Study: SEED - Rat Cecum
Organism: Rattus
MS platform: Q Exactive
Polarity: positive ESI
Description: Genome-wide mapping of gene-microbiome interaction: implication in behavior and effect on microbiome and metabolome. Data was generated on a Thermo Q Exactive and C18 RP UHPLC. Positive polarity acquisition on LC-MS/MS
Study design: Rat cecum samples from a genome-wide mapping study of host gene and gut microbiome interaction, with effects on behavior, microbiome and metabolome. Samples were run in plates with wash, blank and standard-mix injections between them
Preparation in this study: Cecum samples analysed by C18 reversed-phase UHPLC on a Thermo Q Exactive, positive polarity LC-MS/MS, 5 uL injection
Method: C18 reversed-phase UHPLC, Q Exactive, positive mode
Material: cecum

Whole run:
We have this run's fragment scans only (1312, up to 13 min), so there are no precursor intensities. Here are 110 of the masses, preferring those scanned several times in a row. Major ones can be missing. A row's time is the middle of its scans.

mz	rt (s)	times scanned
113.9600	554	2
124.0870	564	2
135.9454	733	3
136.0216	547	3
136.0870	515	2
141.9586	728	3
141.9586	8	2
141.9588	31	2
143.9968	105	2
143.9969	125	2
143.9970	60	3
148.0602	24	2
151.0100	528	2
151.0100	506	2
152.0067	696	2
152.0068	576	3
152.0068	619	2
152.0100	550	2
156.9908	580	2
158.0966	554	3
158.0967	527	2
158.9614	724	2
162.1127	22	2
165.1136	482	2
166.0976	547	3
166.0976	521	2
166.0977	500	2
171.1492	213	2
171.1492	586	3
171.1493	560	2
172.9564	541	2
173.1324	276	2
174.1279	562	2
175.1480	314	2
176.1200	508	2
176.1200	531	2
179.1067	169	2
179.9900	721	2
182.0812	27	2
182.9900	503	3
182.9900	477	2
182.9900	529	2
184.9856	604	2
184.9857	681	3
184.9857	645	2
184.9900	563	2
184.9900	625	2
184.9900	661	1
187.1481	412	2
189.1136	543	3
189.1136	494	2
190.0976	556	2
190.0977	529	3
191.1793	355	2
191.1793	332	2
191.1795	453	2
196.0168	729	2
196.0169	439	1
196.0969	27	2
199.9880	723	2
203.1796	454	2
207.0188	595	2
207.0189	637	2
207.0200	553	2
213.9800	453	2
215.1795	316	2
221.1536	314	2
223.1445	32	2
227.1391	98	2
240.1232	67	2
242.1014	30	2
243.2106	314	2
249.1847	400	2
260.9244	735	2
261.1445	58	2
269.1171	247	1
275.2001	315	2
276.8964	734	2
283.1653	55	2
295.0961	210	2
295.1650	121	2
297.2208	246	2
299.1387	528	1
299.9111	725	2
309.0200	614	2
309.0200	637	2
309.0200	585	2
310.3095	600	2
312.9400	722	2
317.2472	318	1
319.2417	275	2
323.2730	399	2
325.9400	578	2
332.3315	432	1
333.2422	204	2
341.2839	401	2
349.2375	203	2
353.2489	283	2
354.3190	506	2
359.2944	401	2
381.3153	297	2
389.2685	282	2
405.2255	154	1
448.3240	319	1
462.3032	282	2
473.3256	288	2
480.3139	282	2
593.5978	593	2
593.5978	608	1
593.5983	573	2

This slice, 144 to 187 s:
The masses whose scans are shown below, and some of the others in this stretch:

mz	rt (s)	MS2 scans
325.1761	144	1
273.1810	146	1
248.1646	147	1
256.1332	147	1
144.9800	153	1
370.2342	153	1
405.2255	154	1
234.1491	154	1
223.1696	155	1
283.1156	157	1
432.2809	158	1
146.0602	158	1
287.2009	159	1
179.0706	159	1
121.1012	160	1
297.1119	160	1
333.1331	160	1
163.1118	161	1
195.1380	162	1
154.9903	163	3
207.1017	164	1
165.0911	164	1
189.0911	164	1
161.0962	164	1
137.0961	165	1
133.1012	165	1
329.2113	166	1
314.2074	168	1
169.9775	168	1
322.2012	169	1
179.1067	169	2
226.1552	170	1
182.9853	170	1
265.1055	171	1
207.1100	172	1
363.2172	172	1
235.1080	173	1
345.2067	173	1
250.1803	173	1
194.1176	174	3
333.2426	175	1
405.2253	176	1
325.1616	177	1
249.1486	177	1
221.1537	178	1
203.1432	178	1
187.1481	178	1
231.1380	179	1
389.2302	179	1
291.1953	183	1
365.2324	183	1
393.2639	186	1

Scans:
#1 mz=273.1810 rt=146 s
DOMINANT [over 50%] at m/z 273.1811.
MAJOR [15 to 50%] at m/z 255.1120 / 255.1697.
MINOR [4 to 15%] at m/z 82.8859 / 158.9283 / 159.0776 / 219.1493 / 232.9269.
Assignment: Ion formula probably C13H25N2O4+.

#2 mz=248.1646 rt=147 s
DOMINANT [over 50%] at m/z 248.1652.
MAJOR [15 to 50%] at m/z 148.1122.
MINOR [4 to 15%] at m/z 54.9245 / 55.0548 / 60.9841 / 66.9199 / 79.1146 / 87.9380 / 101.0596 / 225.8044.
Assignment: Ion C15H22NO2+, likely [M+H]+ of C15H21NO2; structure open. A better scan would help confirm this.
Fragment ions:
  55.0548 C4H7+
  101.0596 C5H9O2+
  148.1122 C10H14N+
  248.1652 C15H22NO2+ (precursor)

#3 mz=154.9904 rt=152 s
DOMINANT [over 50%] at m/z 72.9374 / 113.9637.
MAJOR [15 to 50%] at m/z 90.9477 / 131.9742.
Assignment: Likely inorganic or metal-containing ion.

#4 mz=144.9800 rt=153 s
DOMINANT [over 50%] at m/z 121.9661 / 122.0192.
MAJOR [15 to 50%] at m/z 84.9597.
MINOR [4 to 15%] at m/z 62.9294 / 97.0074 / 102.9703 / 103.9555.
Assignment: Likely inorganic or metal-containing ion.

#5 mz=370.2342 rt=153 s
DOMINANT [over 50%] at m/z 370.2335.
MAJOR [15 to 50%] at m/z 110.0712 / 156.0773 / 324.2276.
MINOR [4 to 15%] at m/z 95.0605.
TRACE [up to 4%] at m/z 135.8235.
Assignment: Ion formula probably C18H32N3O5+. Likely class: Carboxylic acids and derivatives.
Fragment ions:
  95.0605 C5H7N2+
  110.0712 C5H8N3+
  156.0773 C6H10N3O2+
  324.2276 C17H30N3O3+ loss of CH2O2
  370.2335 C18H32N3O5+ (precursor)

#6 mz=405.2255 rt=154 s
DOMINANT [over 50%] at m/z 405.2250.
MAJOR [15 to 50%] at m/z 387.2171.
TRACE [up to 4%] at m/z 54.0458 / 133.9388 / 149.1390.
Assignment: Ion formula probably C21H34NaO6+. A better scan would help confirm this.

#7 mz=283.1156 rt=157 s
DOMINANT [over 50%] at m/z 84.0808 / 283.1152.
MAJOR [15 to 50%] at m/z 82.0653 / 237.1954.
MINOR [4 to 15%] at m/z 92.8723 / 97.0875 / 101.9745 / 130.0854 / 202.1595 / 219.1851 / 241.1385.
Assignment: By mass alone: 84.0808 C5H10N+, 82.0653 C5H8N+. Formula: undetermined. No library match.

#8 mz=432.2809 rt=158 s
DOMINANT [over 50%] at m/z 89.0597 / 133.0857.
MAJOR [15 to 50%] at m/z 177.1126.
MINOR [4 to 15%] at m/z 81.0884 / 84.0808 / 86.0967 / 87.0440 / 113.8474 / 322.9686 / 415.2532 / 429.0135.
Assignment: [M+NH4]+ of C18H38O10, probably Nonaethylene glycol, OCCOCCOCCOCCOCCOCCOCCOCCOCCO.
Fragment ions:
  87.0440 C4H7O2+
  89.0597 C4H9O2+
  133.0857 C6H13O3+
  177.1126 C8H17O4+
  415.2532 C18H39O10+ loss of NH3
Structure candidates for C18H38O10 [M+NH4]+, most likely first:
  Nonaethylene glycol, OCCOCCOCCOCCOCCOCCOCCOCCOCCO: 0.86
  something else: 0.14

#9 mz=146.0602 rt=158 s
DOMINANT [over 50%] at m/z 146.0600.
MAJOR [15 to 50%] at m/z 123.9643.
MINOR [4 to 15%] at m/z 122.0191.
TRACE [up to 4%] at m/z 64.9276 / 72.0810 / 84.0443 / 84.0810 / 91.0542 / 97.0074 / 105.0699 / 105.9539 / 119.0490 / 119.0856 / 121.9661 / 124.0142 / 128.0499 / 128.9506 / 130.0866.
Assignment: Composition C9H8NO+; not identified further.

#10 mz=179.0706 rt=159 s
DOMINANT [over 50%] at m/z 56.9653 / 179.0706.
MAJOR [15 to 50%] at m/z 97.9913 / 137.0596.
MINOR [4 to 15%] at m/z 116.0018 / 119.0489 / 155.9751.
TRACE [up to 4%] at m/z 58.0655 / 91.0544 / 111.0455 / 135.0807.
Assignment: Ion C10H11O3+, likely [M+H]+ of C10H10O3; structure open.

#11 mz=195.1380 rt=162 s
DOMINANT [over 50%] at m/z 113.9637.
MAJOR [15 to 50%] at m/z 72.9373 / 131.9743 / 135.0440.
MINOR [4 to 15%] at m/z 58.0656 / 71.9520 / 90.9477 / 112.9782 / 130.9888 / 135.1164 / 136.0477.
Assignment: Ion C12H19O2+, likely [M+H]+ of C12H18O2; structure open. Some main peaks are unassigned, so the spectrum may be mixed.

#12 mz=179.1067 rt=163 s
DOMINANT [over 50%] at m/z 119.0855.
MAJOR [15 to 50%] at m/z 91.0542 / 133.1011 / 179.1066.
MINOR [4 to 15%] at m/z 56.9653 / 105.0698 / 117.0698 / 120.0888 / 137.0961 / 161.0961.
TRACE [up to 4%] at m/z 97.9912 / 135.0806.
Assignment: Ion C11H15O2+, likely [M+H]+ of C11H14O2; structure open.
Fragment ions:
  91.0542 C7H7+ loss of C4H8O2
  105.0698 C8H9+ loss of C3H6O2
  117.0698 C9H9+ loss of C2H6O2
  119.0855 C9H11+ loss of C2H4O2
  133.1011 C10H13+ loss of CH2O2
  137.0961 C9H13O+ loss of C2H2O
  161.0961 C11H13O+ loss of H2O
  179.1066 C11H15O2+ (precursor)

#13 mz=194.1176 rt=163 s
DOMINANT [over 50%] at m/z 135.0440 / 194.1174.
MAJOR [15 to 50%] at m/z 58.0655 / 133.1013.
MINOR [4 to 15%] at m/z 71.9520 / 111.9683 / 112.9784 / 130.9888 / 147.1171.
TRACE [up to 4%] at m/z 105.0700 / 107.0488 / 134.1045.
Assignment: Ion C11H16NO2+, likely [M]+ of C11H16NO2; structure open.
Fragment ions:
  58.0655 C3H8N+
  133.1013 C10H13+ loss of CH3NO2
  135.0440 C8H7O2+ loss of C3H9N
  194.1174 C11H16NO2+ (precursor)
Structure candidates for C11H16NO2 [M]+, most likely first:
  (4-carboxyphenyl)methyl-trimethylazanium, C[N+](C)(C)Cc1ccc(C(=O)O)cc1: 0.48
  (3-carboxyphenyl)methyl-trimethylazanium, C[N+](C)(C)Cc1cccc(C(=O)O)c1: 0.03
  something else: 0.49

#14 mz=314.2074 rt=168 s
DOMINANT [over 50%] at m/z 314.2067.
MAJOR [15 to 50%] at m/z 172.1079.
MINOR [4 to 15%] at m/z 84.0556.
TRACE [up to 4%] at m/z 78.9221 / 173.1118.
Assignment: Tentatively CC(C)=CCCC(C(=O)O)C1CN(CC(O)CCO)C(=N)N1 (C15H27N3O4, [M+H]+).
Fragment ions:
  84.0556 C3H6N3+
  172.1079 C7H14N3O2+
  314.2067 C15H28N3O4+ (precursor)
Structure candidates for C15H27N3O4 [M+H]+, most likely first:
  CC(C)=CCCC(C(=O)O)C1CN(CC(O)CCO)C(=N)N1: 0.54
  something else: 0.46

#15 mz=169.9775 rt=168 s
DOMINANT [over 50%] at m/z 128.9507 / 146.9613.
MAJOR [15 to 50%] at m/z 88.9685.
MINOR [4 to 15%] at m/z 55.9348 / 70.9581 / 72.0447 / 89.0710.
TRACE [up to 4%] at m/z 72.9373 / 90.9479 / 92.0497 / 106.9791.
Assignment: Likely inorganic or metal-containing ion.

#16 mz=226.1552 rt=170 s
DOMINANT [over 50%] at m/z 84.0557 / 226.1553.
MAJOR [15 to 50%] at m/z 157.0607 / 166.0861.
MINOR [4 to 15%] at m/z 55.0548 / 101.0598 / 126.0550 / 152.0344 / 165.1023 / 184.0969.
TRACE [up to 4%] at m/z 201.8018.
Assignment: Ion C11H20N3O2+, likely [M+H]+ of C11H19N3O2; structure open. A better scan would help confirm this.
Fragment ions:
  55.0548 C4H7+
  84.0557 C3H6N3+
  101.0598 C5H9O2+
  126.0550 C6H8NO2+
  165.1023 C9H13N2O+ loss of C2H7NO
  166.0861 C9H12NO2+ loss of C2H8N2
  226.1553 C11H20N3O2+ (precursor)

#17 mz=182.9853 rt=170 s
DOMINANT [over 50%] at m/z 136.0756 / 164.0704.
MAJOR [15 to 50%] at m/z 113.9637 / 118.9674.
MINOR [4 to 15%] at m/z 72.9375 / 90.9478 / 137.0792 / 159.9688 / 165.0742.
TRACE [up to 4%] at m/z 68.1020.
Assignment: Likely inorganic or metal-containing ion. A better scan would help confirm this.

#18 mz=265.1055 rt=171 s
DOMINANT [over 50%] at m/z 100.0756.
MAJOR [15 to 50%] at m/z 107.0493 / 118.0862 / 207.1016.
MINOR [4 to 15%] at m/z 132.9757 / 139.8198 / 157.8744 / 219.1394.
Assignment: By mass alone: 118.0862 C5H12NO2+, 107.0493 C7H7O+, 100.0756 C5H10NO+. Formula: undetermined. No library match.

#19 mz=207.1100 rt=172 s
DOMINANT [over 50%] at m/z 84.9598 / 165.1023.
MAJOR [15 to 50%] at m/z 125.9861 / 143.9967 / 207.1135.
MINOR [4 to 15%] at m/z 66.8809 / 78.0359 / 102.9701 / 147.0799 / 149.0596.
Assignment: Ion formula probably C9H16N2NaO2+. Another ion of the same compound would help confirm this. Some main peaks are unassigned, so the spectrum may be mixed.

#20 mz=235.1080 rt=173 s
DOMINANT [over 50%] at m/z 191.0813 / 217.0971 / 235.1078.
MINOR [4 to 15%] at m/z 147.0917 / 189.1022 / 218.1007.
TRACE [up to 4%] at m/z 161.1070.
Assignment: Tentatively 4-(2-hydroxyethyl)-6,7-dimethyl-1H-quinoxaline-2,3-dione, Cc1cc2[nH]c(=O)c(=O)n(CCO)c2cc1C (C12H14N2O3, [M+H]+).
Fragment ions:
  147.0917 C9H11N2+ loss of C3H4O3
  189.1022 C11H13N2O+ loss of CH2O2
  191.0813 C10H11N2O2+ loss of C2H4O
  217.0971 C12H13N2O2+ loss of H2O
  235.1078 C12H15N2O3+ (precursor)
Structure candidates for C12H14N2O3 [M+H]+, most likely first:
  4-(2-hydroxyethyl)-6,7-dimethyl-1H-quinoxaline-2,3-dione, Cc1cc2[nH]c(=O)c(=O)n(CCO)c2cc1C: 0.56
  something else: 0.44

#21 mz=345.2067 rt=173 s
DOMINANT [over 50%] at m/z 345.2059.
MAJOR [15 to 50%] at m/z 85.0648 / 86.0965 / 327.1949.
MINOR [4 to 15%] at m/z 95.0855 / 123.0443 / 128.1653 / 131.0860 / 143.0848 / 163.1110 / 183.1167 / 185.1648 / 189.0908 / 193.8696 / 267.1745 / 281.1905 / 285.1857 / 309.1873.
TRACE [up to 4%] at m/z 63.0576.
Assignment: Losses from the precursor: C2H4O2 to 285.1857, CH2O2 + H2O to 281.1905. By mass alone: 131.0860 C10H11+, 123.0443 C7H7O2+, 95.0855 C7H11+, 86.0965 C5H12N+, 85.0648 C5H9O+. Formula: undetermined. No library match.

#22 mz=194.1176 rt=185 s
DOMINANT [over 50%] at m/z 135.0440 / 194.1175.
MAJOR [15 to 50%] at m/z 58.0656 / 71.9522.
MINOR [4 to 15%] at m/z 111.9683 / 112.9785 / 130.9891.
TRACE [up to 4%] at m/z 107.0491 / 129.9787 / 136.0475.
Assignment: Ion C11H16NO2+, likely [M]+ of C11H16NO2; structure open.
Fragment ions:
  58.0656 C3H8N+
  107.0491 C7H7O+ loss of C4H9NO
  135.0440 C8H7O2+ loss of C3H9N
  194.1175 C11H16NO2+ (precursor)
Structure candidates for C11H16NO2 [M]+, most likely first:
  (4-carboxyphenyl)methyl-trimethylazanium, C[N+](C)(C)Cc1ccc(C(=O)O)cc1: 0.48
  (3-carboxyphenyl)methyl-trimethylazanium, C[N+](C)(C)Cc1cccc(C(=O)O)c1: 0.03
  something else: 0.49

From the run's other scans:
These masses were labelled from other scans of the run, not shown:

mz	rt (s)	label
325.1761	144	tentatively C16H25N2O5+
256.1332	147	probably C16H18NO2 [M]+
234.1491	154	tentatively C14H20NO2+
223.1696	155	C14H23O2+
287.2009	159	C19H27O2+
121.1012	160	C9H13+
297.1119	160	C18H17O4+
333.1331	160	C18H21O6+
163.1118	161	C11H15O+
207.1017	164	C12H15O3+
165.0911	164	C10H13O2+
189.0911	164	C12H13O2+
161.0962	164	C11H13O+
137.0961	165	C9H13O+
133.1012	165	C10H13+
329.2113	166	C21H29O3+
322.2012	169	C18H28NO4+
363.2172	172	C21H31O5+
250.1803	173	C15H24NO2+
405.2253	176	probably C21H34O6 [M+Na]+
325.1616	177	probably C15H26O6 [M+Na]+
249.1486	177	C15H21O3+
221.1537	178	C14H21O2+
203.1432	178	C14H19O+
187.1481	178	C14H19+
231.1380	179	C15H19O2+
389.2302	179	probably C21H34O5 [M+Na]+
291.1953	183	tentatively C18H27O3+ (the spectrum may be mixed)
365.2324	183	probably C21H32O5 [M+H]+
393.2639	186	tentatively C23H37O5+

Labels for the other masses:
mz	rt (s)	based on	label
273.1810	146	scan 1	tentatively C13H25N2O4+
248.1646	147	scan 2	probably C15H21NO2 [M+H]+
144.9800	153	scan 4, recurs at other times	probably an inorganic or metal-containing ion (perhaps background, or a peak's tail)
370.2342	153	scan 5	tentatively C18H32N3O5+
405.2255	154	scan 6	tentatively C21H34NaO6+
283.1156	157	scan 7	unknown
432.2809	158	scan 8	likely Nonaethylene glycol, C18H38O10 [M+NH4]+, usually a lab contaminant
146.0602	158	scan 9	probably C9H8NO+
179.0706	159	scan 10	probably C10H10O3 [M+H]+
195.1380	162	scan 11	probably C12H18O2 [M+H]+ (the spectrum may be mixed)
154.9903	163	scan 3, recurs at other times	probably an inorganic or metal-containing ion (perhaps background, or a peak's tail)
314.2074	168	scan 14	tentatively CC(C)=CCCC(C(=O)O)C1CN(CC(O)CCO)C(=N)N1, C15H27N3O4 [M+H]+
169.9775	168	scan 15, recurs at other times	probably an inorganic or metal-containing ion (perhaps background, or a peak's tail)
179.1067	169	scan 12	probably C11H14O2 [M+H]+
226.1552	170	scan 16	probably C11H19N3O2 [M+H]+
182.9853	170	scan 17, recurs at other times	probably an inorganic or metal-containing ion (perhaps background, or a peak's tail)
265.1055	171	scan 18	unknown
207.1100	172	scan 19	tentatively C9H16N2NaO2+ (the spectrum may be mixed)
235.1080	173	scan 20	tentatively 4-(2-hydroxyethyl)-6,7-dimethyl-1H-quinoxaline-2,3-dione, C12H14N2O3 [M+H]+
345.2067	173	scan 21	unknown
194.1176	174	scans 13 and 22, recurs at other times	probably C11H16NO2 [M]+ (perhaps background, or a peak's tail)
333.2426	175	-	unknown